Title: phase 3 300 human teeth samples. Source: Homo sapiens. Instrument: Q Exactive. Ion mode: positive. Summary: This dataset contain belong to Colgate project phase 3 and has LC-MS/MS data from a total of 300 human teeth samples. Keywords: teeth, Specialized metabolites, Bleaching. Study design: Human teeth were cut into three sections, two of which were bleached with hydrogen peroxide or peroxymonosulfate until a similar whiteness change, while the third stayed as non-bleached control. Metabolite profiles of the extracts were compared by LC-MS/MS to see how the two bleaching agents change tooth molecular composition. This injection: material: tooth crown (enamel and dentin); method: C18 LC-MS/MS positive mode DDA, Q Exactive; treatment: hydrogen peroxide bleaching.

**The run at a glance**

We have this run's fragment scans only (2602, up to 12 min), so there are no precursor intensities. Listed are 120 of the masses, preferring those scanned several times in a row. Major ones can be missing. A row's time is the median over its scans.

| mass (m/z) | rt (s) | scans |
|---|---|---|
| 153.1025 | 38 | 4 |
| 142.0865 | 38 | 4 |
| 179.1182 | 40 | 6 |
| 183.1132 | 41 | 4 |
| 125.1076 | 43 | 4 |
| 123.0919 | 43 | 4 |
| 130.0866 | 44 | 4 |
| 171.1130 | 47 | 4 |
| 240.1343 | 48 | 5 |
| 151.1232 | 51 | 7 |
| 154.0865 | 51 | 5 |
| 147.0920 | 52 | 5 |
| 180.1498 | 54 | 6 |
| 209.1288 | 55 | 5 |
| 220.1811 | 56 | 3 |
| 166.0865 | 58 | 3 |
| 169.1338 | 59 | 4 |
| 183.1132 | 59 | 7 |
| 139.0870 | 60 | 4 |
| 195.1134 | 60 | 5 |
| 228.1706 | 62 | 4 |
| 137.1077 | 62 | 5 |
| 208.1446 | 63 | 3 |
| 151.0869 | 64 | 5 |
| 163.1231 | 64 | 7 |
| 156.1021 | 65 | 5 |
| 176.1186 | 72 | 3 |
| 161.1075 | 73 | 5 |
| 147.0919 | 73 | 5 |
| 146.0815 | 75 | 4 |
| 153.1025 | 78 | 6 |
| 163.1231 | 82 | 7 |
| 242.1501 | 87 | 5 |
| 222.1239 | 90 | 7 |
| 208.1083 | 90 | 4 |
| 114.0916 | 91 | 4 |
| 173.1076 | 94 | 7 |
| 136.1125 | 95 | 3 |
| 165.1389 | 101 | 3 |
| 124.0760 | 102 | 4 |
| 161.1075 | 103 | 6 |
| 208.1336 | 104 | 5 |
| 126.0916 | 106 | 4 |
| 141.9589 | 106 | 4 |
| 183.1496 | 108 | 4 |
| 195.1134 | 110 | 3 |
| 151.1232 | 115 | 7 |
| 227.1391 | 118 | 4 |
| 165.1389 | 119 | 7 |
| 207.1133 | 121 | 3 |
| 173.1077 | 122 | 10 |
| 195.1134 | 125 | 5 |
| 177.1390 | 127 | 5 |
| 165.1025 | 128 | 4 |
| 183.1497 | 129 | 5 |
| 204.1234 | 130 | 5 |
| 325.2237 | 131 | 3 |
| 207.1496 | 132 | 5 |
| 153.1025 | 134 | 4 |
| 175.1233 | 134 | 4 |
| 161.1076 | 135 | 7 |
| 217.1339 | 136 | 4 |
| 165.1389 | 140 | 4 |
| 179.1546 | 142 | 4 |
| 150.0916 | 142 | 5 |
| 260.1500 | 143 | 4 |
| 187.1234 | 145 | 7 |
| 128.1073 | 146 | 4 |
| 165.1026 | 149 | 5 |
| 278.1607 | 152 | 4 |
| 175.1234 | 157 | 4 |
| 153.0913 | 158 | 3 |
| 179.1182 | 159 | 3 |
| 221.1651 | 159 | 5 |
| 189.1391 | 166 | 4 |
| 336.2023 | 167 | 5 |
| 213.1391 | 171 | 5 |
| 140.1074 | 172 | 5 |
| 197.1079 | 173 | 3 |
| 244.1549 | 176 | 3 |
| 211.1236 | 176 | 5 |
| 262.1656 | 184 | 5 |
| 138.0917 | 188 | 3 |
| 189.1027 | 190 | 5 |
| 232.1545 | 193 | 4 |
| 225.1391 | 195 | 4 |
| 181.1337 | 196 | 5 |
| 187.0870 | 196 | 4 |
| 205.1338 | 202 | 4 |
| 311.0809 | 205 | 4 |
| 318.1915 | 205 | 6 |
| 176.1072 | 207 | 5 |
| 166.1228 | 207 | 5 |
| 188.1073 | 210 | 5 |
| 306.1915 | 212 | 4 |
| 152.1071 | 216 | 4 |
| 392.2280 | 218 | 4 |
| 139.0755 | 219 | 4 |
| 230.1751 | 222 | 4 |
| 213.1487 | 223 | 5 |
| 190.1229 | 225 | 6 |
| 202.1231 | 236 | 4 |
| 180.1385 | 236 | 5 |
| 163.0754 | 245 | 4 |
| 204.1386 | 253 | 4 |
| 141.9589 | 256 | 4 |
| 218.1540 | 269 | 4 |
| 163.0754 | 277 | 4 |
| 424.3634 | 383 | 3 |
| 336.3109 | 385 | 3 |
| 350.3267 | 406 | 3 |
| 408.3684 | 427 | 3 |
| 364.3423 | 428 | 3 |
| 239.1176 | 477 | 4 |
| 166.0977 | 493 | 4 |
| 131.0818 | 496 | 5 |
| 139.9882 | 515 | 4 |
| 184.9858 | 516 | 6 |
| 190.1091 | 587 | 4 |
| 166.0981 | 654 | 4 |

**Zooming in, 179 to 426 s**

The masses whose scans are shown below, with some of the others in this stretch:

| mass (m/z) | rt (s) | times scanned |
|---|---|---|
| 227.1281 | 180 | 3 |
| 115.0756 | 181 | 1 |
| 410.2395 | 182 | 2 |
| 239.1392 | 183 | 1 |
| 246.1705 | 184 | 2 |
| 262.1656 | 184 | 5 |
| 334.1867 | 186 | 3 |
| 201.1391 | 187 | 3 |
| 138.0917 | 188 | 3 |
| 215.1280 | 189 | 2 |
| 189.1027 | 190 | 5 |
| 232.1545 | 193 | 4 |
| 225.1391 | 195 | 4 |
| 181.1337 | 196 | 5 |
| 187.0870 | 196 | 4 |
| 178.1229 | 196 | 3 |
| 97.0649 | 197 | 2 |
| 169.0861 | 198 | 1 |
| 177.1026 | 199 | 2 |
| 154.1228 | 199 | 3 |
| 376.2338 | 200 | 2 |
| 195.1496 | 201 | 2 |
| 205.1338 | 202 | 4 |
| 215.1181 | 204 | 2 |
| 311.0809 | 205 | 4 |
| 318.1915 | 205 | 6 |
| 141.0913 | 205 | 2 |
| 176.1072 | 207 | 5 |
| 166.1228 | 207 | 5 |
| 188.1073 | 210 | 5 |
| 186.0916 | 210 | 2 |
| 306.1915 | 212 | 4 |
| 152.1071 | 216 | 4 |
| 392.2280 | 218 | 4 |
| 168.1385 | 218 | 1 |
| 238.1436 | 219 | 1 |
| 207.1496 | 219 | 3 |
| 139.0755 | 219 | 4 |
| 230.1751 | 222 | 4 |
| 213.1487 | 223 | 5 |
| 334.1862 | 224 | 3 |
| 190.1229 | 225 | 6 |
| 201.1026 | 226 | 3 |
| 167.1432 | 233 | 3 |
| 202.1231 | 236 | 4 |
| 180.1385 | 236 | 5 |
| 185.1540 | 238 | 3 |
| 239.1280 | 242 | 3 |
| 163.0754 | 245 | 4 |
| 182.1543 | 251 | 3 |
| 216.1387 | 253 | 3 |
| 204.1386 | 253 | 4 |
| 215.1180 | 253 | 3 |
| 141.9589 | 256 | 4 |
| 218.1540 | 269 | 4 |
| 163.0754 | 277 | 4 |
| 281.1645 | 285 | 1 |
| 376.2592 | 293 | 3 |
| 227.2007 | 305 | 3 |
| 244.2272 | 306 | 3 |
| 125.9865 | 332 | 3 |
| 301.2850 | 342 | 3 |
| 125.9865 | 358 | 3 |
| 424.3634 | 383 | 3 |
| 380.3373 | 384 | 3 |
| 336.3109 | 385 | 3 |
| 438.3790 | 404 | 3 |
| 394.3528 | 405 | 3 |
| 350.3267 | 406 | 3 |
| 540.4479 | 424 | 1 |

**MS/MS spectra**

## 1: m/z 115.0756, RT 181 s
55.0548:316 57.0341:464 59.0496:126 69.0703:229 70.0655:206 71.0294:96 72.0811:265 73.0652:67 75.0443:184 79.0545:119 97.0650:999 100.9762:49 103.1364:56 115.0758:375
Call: Precursor ion composition C6H11O2+; no structure assigned.
Assigned peaks: 115.0758 precursor; 97.0650 C6H9O+ (H2O lost); 79.0545 C6H7+ (2 H2O lost); 75.0443 C3H7O2+ (C3H4 lost); 73.0652 C4H9O+ (C2H2O lost); 69.0703 C5H9+ (CH2O2 lost); 59.0496 C3H7O+ (C3H4O lost); 57.0341 C3H5O+ (C3H6O lost); 55.0548 C4H7+ (C2H4O2 lost)

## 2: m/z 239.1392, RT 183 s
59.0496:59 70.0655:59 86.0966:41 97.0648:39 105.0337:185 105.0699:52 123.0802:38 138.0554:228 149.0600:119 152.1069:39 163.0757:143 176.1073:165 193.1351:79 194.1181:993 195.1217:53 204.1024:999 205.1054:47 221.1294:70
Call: The ion is C12H19N2O3+. Confidence 0.99.
Assigned peaks: 221.1294 C12H17N2O2+ (H2O lost); 204.1024 C12H14NO2+ (H2O + NH3 lost); 194.1181 C11H16NO2+ (CH3NO lost); 176.1073 C11H14NO+ (CH5NO2 lost); 163.0757 C10H11O2+ (C2H8N2O lost); 149.0600 C9H9O2+ (C3H10N2O lost); 138.0554 C7H8NO2+ (C5H11NO lost); 105.0699 C8H9+ (C4H10N2O3 lost); 105.0337 C7H5O+ (C5H14N2O2 lost); 86.0966 C5H12N+ (C7H7NO3 lost); 70.0655 C4H8N+ (C8H11NO3 lost); 59.0496 C3H7O+ (C9H12N2O2 lost)

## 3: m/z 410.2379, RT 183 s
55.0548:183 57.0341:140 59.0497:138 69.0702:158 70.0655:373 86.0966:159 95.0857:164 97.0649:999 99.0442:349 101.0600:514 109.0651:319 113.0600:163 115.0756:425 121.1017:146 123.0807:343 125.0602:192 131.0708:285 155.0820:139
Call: The ion is C18H36NO9+. Confidence 0.92.
Assigned peaks: 131.0708 C6H11O3+; 125.0602 C7H9O2+; 123.0807 C8H11O+; 121.1017 C9H13+; 115.0756 C6H11O2+; 113.0600 C6H9O2+; 109.0651 C7H9O+; 101.0600 C5H9O2+; 99.0442 C5H7O2+; 97.0649 C6H9O+; 95.0857 C7H11+; 69.0702 C5H9+; 59.0497 C3H7O+; 57.0341 C3H5O+; 55.0548 C4H7+

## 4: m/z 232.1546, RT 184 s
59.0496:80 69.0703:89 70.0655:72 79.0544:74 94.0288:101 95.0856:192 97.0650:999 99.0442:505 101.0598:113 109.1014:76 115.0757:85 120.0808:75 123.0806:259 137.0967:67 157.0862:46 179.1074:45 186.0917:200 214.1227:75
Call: Likely formula C11H18O4 ([M+NH4]+, ion C11H22NO4+). Confidence 0.94.
Assigned peaks: 179.1074 C11H15O2+ (2 H2O + NH3 lost); 157.0862 C8H13O3+ (C3H9NO lost); 137.0967 C9H13O+; 123.0806 C8H11O+; 115.0757 C6H11O2+ (C5H11NO2 lost); 109.1014 C8H13+ (C3H9NO4 lost); 101.0598 C5H9O2+ (C6H13NO2 lost); 99.0442 C5H7O2+ (C6H15NO2 lost); 97.0650 C6H9O+ (C5H13NO3 lost); 95.0856 C7H11+ (C4H11NO4 lost); 79.0544 C6H7+; 69.0703 C5H9+ (C6H13NO4 lost); 59.0496 C3H7O+ (C8H15NO3 lost)

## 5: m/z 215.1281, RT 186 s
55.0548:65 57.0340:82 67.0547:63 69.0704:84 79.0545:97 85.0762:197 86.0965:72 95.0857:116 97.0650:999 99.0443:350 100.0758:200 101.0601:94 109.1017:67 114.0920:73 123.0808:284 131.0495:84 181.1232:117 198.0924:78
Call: Elutes with scan 4, and together they fit one molecule, C11H18O4, as [M+NH4]+ there and [M+H]+ here. The ion is then C11H19O4+.
Assigned peaks: 131.0495 C9H7O+; 123.0808 C8H11O+ (C3H8O3 lost); 109.1017 C8H13+ (C3H6O4 lost); 101.0601 C5H9O2+ (C6H10O2 lost); 99.0443 C5H7O2+ (C6H12O2 lost); 97.0650 C6H9O+ (C5H10O3 lost); 95.0857 C7H11+ (C4H8O4 lost); 79.0545 C6H7+ (C5H12O4 lost); 69.0704 C5H9+ (C6H10O4 lost); 67.0547 C5H7+ (C6H12O4 lost); 57.0340 C3H5O+ (C8H14O3 lost); 55.0548 C4H7+ (C7H12O4 lost)

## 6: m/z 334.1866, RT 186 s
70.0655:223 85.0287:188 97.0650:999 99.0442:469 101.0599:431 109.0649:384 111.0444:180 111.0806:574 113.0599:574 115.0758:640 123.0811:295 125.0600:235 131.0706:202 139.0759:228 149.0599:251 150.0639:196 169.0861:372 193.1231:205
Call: The ion is C15H28NO7+. Confidence 0.98.
Assigned peaks: 193.1231 C12H17O2+; 169.0861 C9H13O3+ (C6H15NO4 lost); 149.0599 C9H9O2+; 139.0759 C8H11O2+ (C7H17NO5 lost); 131.0706 C6H11O3+; 125.0600 C7H9O2+; 123.0811 C8H11O+; 115.0758 C6H11O2+; 113.0599 C6H9O2+; 111.0806 C7H11O+; 111.0444 C6H7O2+; 109.0649 C7H9O+; 101.0599 C5H9O2+; 99.0442 C5H7O2+; 97.0650 C6H9O+; 85.0287 C4H5O2+

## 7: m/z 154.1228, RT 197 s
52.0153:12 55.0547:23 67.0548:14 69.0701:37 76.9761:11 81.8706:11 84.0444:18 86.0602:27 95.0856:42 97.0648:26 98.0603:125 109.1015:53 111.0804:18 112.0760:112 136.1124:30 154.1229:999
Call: The ion is C9H16NO+. Confidence 1.00.
Assigned peaks: 154.1229 precursor; 136.1124 C9H14N+ (H2O lost); 112.0760 C6H10NO+ (C3H6 lost); 111.0804 C7H11O+ (C2H5N lost); 109.1015 C8H13+ (CH3NO lost); 98.0603 C5H8NO+ (C4H8 lost); 97.0648 C6H9O+ (C3H7N lost); 95.0856 C7H11+ (C2H5NO lost); 86.0602 C4H8NO+ (C5H8 lost); 84.0444 C4H6NO+ (C5H10 lost); 69.0701 C5H9+ (C4H7NO lost); 67.0548 C5H7+ (C4H9NO lost); 55.0547 C4H7+ (C5H9NO lost)

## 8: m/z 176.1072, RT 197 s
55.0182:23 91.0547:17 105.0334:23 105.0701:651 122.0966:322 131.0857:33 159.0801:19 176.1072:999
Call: The ion is C11H14NO+. Confidence 1.00.
Assigned peaks: 176.1072 precursor; 131.0857 C10H11+ (CH3NO lost); 122.0966 C8H12N+ (C3H2O lost); 105.0701 C8H9+ (C3H5NO lost)

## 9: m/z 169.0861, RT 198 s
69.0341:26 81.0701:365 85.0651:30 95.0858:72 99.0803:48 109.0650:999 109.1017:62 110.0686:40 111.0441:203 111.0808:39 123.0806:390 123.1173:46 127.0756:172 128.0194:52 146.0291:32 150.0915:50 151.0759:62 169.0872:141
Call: The ion is C9H13O3+. Confidence 1.00.
Assigned peaks: 169.0872 precursor; 151.0759 C9H11O2+ (H2O lost); 127.0756 C7H11O2+ (C2H2O lost); 123.0806 C8H11O+ (CH2O2 lost); 111.0441 C6H7O2+ (C3H6O lost); 109.0650 C7H9O+ (C2H4O2 lost); 99.0803 C6H11O+ (C3H2O2 lost); 95.0858 C7H11+ (C2H2O3 lost); 81.0701 C6H9+ (C3H4O3 lost)

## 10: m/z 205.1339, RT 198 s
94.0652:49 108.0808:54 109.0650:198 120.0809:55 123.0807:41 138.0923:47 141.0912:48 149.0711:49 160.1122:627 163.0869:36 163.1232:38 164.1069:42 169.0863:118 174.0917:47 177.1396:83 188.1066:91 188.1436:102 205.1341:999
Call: The ion is C12H17N2O+. Confidence 0.97.
Assigned peaks: 205.1341 precursor; 188.1066 C12H14NO+ (NH3 lost); 177.1396 C11H17N2+ (CO lost); 174.0917 C11H12NO+ (CH5N lost); 164.1069 C10H14NO+ (C2H3N lost); 163.1232 C10H15N2+ (C2H2O lost); 163.0869 C9H11N2O+ (C3H6 lost); 160.1122 C11H14N+ (CH3NO lost); 149.0711 C8H9N2O+ (C4H8 lost); 138.0923 C8H12NO+ (C4H5N lost); 123.0807 C8H11O+ (C4H6N2 lost); 120.0809 C8H10N+ (C4H7NO lost); 109.0650 C7H9O+ (C5H8N2 lost); 108.0808 C7H10N+ (C5H7NO lost); 94.0652 C6H8N+ (C6H9NO lost)

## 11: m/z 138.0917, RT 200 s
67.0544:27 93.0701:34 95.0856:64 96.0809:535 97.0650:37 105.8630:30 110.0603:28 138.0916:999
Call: Likely formula C8H11NO ([M+H]+, ion C8H12NO+). Confidence 0.99.
Assigned peaks: 138.0916 precursor; 110.0603 C6H8NO+ (C2H4 lost); 97.0650 C6H9O+ (C2H3N lost); 96.0809 C6H10N+ (C2H2O lost); 95.0856 C7H11+ (HNCO lost); 93.0701 C7H9+ (CH3NO lost); 67.0544 C5H7+ (C3H5NO lost)
Candidates for C8H11NO [M+H]+, with the chance of each: 2-Acetyl-1-ethylpyrrole, CCn1cccc1C(C)=O: 0.27; something else: 0.73

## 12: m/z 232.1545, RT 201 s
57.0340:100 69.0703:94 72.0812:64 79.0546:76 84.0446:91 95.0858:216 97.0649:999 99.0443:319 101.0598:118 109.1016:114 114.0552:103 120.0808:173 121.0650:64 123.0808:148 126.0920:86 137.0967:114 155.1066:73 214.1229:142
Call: Likely formula C11H18O4 ([M+NH4]+, ion C11H22NO4+). Confidence 0.94.
Assigned peaks: 155.1066 C9H15O2+ (C2H7NO2 lost); 137.0967 C9H13O+; 123.0808 C8H11O+; 121.0650 C8H9O+; 109.1016 C8H13+ (C3H9NO4 lost); 101.0598 C5H9O2+ (C6H13NO2 lost); 99.0443 C5H7O2+ (C6H15NO2 lost); 97.0649 C6H9O+ (C5H13NO3 lost); 95.0858 C7H11+ (C4H11NO4 lost); 79.0546 C6H7+; 69.0703 C5H9+ (C6H13NO4 lost); 57.0340 C3H5O+ (C8H17NO3 lost)

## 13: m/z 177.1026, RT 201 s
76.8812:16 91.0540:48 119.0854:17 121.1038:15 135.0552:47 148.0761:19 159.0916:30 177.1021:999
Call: Likely formula C10H12N2O ([M+H]+, ion C10H13N2O+). Confidence 0.85.
Assigned peaks: 177.1021 precursor; 159.0916 C10H11N2+ (H2O lost); 148.0761 C9H10NO+ (CH3N lost); 135.0552 C7H7N2O+ (C3H6 lost); 119.0854 C9H11+ (CH2N2O lost); 91.0540 C7H7+ (C3H6N2O lost)
Candidates for C10H12N2O [M+H]+, with the chance of each: Cc1n[nH]c(=O)c2c1CC1CC1C2: 0.07; 5-benzyl-3-methyl-2H-1,3,4-oxadiazole, CN1COC(Cc2ccccc2)=N1: 0.03; something else: 0.90

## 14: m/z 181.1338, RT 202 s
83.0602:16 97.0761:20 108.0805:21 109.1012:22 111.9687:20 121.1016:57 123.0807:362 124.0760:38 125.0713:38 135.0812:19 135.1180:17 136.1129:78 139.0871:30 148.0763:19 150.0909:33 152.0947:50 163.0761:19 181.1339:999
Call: The ion is C10H17N2O+. Confidence 1.00.
Assigned peaks: 181.1339 precursor; 152.0947 C8H12N2O+•; 150.0909 C9H12NO+ (CH5N lost); 139.0871 C7H11N2O+ (C3H6 lost); 136.1129 C9H14N+ (CH3NO lost); 135.0812 C9H11O+ (CH6N2 lost); 125.0713 C6H9N2O+ (C4H8 lost); 124.0760 C7H10NO+ (C3H7N lost); 123.0807 C8H11O+ (C2H6N2 lost); 121.1016 C9H13+ (CH4N2O lost); 109.1012 C8H13+ (C2H4N2O lost); 108.0805 C7H10N+ (C3H7NO lost); 97.0761 C5H9N2+ (C5H8O lost); 83.0602 C4H7N2+ (C6H10O lost)

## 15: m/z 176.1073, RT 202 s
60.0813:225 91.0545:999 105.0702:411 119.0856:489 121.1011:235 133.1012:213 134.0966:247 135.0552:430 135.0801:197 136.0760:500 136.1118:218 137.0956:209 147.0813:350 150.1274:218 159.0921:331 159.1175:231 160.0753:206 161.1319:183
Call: The ion is C11H14NO+. Confidence 0.98.
Assigned peaks: 160.0753 C10H10NO+ (CH4 lost); 147.0813 C10H11O+ (CH3N lost); 137.0956 C9H13O+ (C2HN lost); 136.0760 C8H10NO+ (C3H4 lost); 135.0801 C9H11O+ (C2H3N lost); 134.0966 C9H12N+ (C2H2O lost); 133.1012 C10H13+ (HNCO lost); 121.1011 C9H13+ (C2HNO lost); 119.0856 C9H11+ (C2H3NO lost); 105.0702 C8H9+ (C3H5NO lost); 91.0545 C7H7+ (C4H7NO lost); 60.0813 C3H10N+ (C8H4O lost)

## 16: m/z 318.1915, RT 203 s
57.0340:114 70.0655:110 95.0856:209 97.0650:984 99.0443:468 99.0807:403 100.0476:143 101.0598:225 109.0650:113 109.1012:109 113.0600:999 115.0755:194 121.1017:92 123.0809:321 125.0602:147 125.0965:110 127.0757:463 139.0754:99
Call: Likely formula C15H24O6 ([M+NH4]+, ion C15H28NO6+). Confidence 0.94.
Assigned peaks: 139.0754 C8H11O2+ (C7H17NO4 lost); 127.0757 C7H11O2+ (C8H17NO4 lost); 125.0965 C8H13O+ (C7H15NO5 lost); 125.0602 C7H9O2+ (C8H19NO4 lost); 123.0809 C8H11O+ (C7H17NO5 lost); 121.1017 C9H13+ (C6H15NO6 lost); 115.0755 C6H11O2+; 113.0600 C6H9O2+; 109.1012 C8H13+; 109.0650 C7H9O+; 101.0598 C5H9O2+; 99.0807 C6H11O+; 99.0443 C5H7O2+; 97.0650 C6H9O+; 95.0856 C7H11+; 57.0340 C3H5O+

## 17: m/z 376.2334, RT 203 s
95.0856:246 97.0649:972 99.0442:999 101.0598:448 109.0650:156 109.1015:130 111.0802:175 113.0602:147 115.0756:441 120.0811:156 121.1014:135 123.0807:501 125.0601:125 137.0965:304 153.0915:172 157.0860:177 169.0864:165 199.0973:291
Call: Likely formula C18H30O7 ([M+NH4]+, ion C18H34NO7+). Confidence 0.93.
Assigned peaks: 199.0973 C10H15O4+ (C8H19NO3 lost); 169.0864 C9H13O3+; 157.0860 C8H13O3+; 153.0915 C9H13O2+; 137.0965 C9H13O+; 125.0601 C7H9O2+; 123.0807 C8H11O+; 121.1014 C9H13+; 115.0756 C6H11O2+; 113.0602 C6H9O2+; 111.0802 C7H11O+; 109.1015 C8H13+; 109.0650 C7H9O+; 101.0598 C5H9O2+; 99.0442 C5H7O2+; 97.0649 C6H9O+; 95.0856 C7H11+

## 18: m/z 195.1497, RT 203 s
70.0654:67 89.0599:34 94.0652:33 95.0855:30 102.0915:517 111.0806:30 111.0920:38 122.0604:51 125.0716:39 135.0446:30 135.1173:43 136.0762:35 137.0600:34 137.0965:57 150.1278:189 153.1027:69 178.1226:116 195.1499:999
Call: The ion is C11H19N2O+. Confidence 0.91.
Assigned peaks: 195.1499 precursor; 178.1226 C11H16NO+ (NH3 lost); 153.1027 C8H13N2O+ (C3H6 lost); 150.1278 C10H16N+ (CH3NO lost); 137.0965 C9H13O+ (C2H6N2 lost); 136.0762 C8H10NO+ (C3H9N lost); 135.1173 C10H15+ (CH4N2O lost); 125.0716 C6H9N2O+ (C5H10 lost); 122.0604 C7H8NO+ (C4H11N lost); 111.0920 C6H11N2+ (C5H8O lost); 111.0806 C7H11O+ (C4H8N2 lost); 102.0915 C5H12NO+ (C6H7N lost); 95.0855 C7H11+ (C4H8N2O lost); 94.0652 C6H8N+ (C5H11NO lost); 70.0654 C4H8N+ (C7H11NO lost)

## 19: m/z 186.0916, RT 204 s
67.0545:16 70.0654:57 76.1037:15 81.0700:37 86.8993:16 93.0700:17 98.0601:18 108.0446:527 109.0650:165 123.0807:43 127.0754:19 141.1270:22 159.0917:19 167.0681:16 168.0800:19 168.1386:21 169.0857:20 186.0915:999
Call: The ion is C12H12NO+. Confidence 1.00.
Assigned peaks: 186.0915 precursor; 109.0650 C7H9O+ (C5H3N lost); 108.0446 C6H6NO+ (C6H6 lost); 81.0700 C6H9+ (C6H3NO lost); 70.0654 C4H8N+ (C8H4O lost)

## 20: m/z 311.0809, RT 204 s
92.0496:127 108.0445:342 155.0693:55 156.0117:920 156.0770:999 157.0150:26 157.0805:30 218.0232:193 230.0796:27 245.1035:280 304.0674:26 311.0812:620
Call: [M+H]+, C12H14N4O4S, COc1cc(NS(=O)(=O)c2ccc(N)cc2)nc(OC)n1, Sulfadimethoxine [level 2].
Assigned peaks: 311.0812 precursor; 245.1035 C12H13N4O2+ (H2O2S lost); 218.0232 C6H8N3O4S+ (C6H7N lost); 156.0770 C6H10N3O2+ (C6H5NO2S lost); 156.0117 C6H6NO2S+ (C6H9N3O2 lost); 108.0445 C6H6NO+; 92.0496 C6H6N+

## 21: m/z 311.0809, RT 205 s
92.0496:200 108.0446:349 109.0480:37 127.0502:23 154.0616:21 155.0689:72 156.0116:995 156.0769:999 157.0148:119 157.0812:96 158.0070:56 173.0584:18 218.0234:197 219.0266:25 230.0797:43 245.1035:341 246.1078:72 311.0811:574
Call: [M+H]+ of Sulfadimethoxine (C12H14N4O4S); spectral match. COc1cc(NS(=O)(=O)c2ccc(N)cc2)nc(OC)n1 The spectrum does not separate it from Sulfadoxine (COc1ncnc(NS(=O)(=O)c2ccc(N)cc2)c1OC).
Assigned peaks: 311.0811 precursor; 245.1035 C12H13N4O2+ (H2O2S lost); 218.0234 C6H8N3O4S+ (C6H7N lost); 156.0769 C6H10N3O2+ (C6H5NO2S lost); 156.0116 C6H6NO2S+ (C6H9N3O2 lost); 154.0616 C6H8N3O2+ (C6H7NO2S lost); 127.0502 C5H7N2O2+ (C7H8N2O2S lost); 108.0446 C6H6NO+; 92.0496 C6H6N+

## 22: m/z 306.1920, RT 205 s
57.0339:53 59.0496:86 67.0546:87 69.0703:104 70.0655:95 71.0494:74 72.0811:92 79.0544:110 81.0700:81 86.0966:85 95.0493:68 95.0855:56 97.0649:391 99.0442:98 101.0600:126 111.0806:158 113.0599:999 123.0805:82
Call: Likely formula C14H24O6 ([M+NH4]+, ion C14H28NO6+). Confidence 0.94.
Assigned peaks: 123.0805 C8H11O+; 113.0599 C6H9O2+ (C8H19NO4 lost); 111.0806 C7H11O+ (C7H17NO5 lost); 101.0600 C5H9O2+; 99.0442 C5H7O2+; 97.0649 C6H9O+; 95.0855 C7H11+; 95.0493 C6H7O+; 81.0700 C6H9+; 79.0544 C6H7+; 71.0494 C4H7O+; 69.0703 C5H9+; 67.0546 C5H7+; 59.0496 C3H7O+; 57.0339 C3H5O+

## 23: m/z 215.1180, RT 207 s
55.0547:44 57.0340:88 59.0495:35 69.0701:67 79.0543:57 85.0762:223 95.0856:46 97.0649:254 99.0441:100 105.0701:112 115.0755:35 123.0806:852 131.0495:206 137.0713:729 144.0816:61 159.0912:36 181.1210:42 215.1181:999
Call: The ion is C13H15N2O+. Confidence 0.97.
Assigned peaks: 215.1181 precursor; 159.0912 C10H11N2+ (C3H4O lost); 144.0816 C10H10N+ (C3H5NO lost); 137.0713 C7H9N2O+ (C6H6 lost); 131.0495 C9H7O+ (C4H8N2 lost); 123.0806 C8H11O+ (C5H4N2 lost); 105.0701 C8H9+ (C5H6N2O lost); 97.0649 C6H9O+ (C7H6N2 lost); 95.0856 C7H11+ (C6H4N2O lost); 85.0762 C4H9N2+ (C9H6O lost); 79.0543 C6H7+ (C7H8N2O lost); 69.0701 C5H9+ (C8H6N2O lost); 59.0495 C3H7O+ (C10H8N2 lost); 57.0340 C3H5O+ (C10H10N2 lost); 55.0547 C4H7+ (C9H8N2O lost)

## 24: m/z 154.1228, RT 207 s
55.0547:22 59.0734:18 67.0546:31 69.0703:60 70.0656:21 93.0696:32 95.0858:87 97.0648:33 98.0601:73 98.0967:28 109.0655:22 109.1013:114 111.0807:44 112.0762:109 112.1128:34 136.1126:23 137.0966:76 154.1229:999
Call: The ion is C9H16NO+. Confidence 1.00.
Assigned peaks: 154.1229 precursor; 137.0966 C9H13O+ (NH3 lost); 136.1126 C9H14N+ (H2O lost); 112.1128 C7H14N+ (C2H2O lost); 112.0762 C6H10NO+ (C3H6 lost); 111.0807 C7H11O+ (C2H5N lost); 109.1013 C8H13+ (CH3NO lost); 109.0655 C7H9O+ (C2H7N lost); 98.0967 C6H12N+ (C3H4O lost); 98.0601 C5H8NO+ (C4H8 lost); 97.0648 C6H9O+ (C3H7N lost); 95.0858 C7H11+ (C2H5NO lost); 93.0696 C7H9+ (C2H7NO lost); 70.0656 C4H8N+ (C5H8O lost); 69.0703 C5H9+ (C4H7NO lost); 67.0546 C5H7+ (C4H9NO lost); 55.0547 C4H7+ (C5H9NO lost)

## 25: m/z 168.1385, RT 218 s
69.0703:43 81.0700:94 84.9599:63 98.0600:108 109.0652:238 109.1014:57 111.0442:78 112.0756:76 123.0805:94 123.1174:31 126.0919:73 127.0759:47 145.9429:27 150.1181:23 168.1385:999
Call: The ion is C10H18NO+. Confidence 1.00.
Assigned peaks: 168.1385 precursor; 126.0919 C7H12NO+ (C3H6 lost); 123.1174 C9H15+ (CH3NO lost); 123.0805 C8H11O+ (C2H7N lost); 112.0756 C6H10NO+ (C4H8 lost); 109.1014 C8H13+ (C2H5NO lost); 109.0652 C7H9O+ (C3H9N lost); 98.0600 C5H8NO+ (C5H10 lost); 81.0700 C6H9+ (C4H9NO lost); 69.0703 C5H9+ (C5H9NO lost)

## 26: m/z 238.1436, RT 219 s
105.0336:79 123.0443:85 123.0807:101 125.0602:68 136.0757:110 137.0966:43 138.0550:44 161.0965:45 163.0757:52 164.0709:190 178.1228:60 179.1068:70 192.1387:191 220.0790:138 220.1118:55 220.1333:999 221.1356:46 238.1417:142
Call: Likely formula C13H19NO3 ([M+H]+, ion C13H20NO3+). Confidence 0.92.
Assigned peaks: 238.1417 precursor; 220.1333 C13H18NO2+ (H2O lost); 192.1387 C12H18NO+ (CH2O2 lost); 179.1068 C11H15O2+ (C2H5NO lost); 178.1228 C11H16NO+ (C2H4O2 lost); 164.0709 C9H10NO2+ (C4H10O lost); 163.0757 C10H11O2+ (C3H9NO lost); 161.0965 C11H13O+ (C2H7NO2 lost); 138.0550 C7H8NO2+ (C6H12O lost); 137.0966 C9H13O+ (C4H7NO2 lost); 136.0757 C8H10NO+ (C5H10O2 lost); 125.0602 C7H9O2+ (C6H11NO lost); 123.0807 C8H11O+ (C5H9NO2 lost); 123.0443 C7H7O2+ (C6H13NO lost); 105.0336 C7H5O+ (C6H15NO2 lost)

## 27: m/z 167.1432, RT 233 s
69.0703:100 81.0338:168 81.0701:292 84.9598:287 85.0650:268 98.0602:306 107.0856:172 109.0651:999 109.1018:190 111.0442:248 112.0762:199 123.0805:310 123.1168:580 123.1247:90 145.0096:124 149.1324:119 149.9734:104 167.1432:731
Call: The ion is C11H19O+. Confidence 1.00.
Assigned peaks: 167.1432 precursor; 149.1324 C11H17+ (H2O lost); 123.1168 C9H15+ (C2H4O lost); 123.0805 C8H11O+ (C3H8 lost); 109.1018 C8H13+ (C3H6O lost); 109.0651 C7H9O+ (C4H10 lost); 107.0856 C8H11+ (C3H8O lost); 85.0650 C5H9O+ (C6H10 lost); 81.0701 C6H9+ (C5H10O lost); 81.0338 C5H5O+ (C6H14 lost); 69.0703 C5H9+ (C6H10O lost)

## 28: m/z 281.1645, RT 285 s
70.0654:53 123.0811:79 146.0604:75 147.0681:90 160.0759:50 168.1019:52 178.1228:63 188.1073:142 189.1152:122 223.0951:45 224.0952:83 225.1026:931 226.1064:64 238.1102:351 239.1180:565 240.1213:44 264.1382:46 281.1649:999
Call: Best ion formula, uncertain: C18H21N2O+. Confidence 0.73.
Assigned peaks: 281.1649 precursor; 264.1382 C18H18NO+ (NH3 lost); 239.1180 C15H15N2O+ (C3H6 lost); 238.1102 C15H14N2O+•; 225.1026 C14H13N2O+ (C4H8 lost); 189.1152 C12H15NO+•; 188.1073 C12H14NO+ (C6H7N lost); 178.1228 C11H16NO+ (C7H5N lost); 160.0759 C10H10NO+ (C8H11N lost); 146.0604 C9H8NO+ (C9H13N lost); 123.0811 C8H11O+ (C10H10N2 lost); 70.0654 C4H8N+

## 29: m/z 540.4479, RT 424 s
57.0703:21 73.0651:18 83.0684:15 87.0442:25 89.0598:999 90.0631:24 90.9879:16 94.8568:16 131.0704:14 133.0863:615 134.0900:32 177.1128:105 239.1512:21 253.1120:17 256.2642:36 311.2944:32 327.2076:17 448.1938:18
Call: Likely formula C28H58O8 ([M+NH4]+, ion C28H62NO8+). Confidence 0.91.
Candidates for C28H58O8 [M+NH4]+, with the chance of each: CCCCCCCCCCCCCCOCCOCCOCCOCCOCCOCCOCCO: 0.38; CCCCCCCCCCCCC(C)OCCOCCOCCOCCOCCOCCOCCO (in silico): 0.08; something else: 0.54

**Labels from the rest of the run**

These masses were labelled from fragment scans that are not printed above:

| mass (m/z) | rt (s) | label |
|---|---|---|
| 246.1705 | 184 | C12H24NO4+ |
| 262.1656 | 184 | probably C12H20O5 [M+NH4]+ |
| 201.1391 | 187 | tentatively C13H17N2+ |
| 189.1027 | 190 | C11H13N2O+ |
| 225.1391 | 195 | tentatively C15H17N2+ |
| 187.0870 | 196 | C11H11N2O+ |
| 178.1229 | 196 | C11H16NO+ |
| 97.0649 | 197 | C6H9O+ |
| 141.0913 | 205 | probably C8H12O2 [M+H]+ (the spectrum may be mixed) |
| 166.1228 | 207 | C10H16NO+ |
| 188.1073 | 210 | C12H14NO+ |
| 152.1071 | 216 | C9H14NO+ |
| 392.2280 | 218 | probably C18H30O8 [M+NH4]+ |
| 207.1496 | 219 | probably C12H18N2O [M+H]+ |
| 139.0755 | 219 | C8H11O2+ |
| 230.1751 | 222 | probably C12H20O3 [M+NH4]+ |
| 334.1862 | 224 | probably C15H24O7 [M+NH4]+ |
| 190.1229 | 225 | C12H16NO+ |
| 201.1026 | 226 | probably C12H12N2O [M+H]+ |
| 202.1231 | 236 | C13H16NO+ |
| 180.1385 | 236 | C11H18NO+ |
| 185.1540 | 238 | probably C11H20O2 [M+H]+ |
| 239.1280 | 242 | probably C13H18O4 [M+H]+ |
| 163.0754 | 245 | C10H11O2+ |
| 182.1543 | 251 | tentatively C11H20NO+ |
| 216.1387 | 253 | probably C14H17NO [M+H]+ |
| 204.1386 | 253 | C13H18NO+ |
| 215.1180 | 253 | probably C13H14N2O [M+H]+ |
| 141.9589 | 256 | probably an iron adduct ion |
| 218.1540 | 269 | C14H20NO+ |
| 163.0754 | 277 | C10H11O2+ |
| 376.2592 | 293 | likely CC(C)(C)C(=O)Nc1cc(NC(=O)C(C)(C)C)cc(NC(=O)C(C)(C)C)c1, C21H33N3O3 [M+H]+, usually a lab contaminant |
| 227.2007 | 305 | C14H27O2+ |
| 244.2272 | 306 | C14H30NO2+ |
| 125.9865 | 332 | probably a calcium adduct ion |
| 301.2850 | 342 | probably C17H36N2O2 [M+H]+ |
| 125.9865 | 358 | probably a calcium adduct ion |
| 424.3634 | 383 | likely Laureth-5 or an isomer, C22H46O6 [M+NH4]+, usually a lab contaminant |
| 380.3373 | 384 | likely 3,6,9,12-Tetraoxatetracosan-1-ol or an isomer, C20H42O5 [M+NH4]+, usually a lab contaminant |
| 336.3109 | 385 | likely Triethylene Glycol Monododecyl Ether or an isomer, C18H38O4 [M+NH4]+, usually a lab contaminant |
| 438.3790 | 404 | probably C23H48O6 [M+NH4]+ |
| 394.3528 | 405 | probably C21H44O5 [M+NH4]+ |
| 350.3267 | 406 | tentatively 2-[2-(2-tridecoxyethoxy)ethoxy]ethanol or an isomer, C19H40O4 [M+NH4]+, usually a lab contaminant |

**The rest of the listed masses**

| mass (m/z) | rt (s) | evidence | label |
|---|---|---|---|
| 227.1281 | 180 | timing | probably [M+H-H2O]+ of the molecule that gives 262.1656 (C12H20O5) |
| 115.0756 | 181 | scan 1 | C6H11O2+ |
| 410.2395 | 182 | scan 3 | C18H36NO9+ |
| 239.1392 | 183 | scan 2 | C12H19N2O3+ |
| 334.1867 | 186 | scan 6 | C15H28NO7+ |
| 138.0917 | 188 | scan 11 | probably C8H11NO [M+H]+ |
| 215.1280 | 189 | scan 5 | probably C11H18O4 [M+H]+ |
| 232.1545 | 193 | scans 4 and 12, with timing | probably [M+NH4]+ of the molecule that gives 215.1280 (C11H18O4) |
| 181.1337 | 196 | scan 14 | C10H17N2O+ |
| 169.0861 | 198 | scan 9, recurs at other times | C9H13O3+ (perhaps background, or a peak's tail) |
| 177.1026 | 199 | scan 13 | probably C10H12N2O [M+H]+ |
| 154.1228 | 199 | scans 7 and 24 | C9H16NO+ |
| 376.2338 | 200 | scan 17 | probably C18H30O7 [M+NH4]+ |
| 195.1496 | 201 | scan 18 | C11H19N2O+ |
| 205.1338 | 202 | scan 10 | C12H17N2O+ |
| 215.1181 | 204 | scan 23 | C13H15N2O+ |
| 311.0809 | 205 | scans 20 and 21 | putatively Sulfadimethoxine, C12H14N4O4S [M+H]+, often an added standard |
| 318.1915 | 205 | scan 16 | probably C15H24O6 [M+NH4]+ |
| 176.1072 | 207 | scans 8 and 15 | C11H14NO+ |
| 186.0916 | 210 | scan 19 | C12H12NO+ |
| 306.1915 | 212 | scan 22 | probably C14H24O6 [M+NH4]+ |
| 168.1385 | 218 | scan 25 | C10H18NO+ |
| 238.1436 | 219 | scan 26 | probably C13H19NO3 [M+H]+ |
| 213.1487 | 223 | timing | probably [M+H]+ of the molecule that gives 230.1751 (C12H20O3) |
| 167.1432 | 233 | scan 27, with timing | probably [M+H-H2O]+ of the molecule that gives 185.1540 (C11H20O2) |
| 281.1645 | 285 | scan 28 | tentatively C18H21N2O+ |
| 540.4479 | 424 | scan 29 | probably C28H58O8 [M+NH4]+ |

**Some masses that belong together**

- At 184 s, 2 masses probably come from one molecule, C12H20O5: 262.1656 [M+NH4]+ and 227.1281 [M+H-H2O]+.
- At 189 s, 2 masses probably come from one molecule, C11H18O4: 215.1280 [M+H]+ and 232.1545 [M+NH4]+.
- At 222 s, 2 masses probably come from one molecule, C12H20O3: 230.1751 [M+NH4]+ and 213.1487 [M+H]+.
- At 238 s, 2 masses probably come from one molecule, C11H20O2: 185.1540 [M+H]+ and 167.1432 [M+H-H2O]+.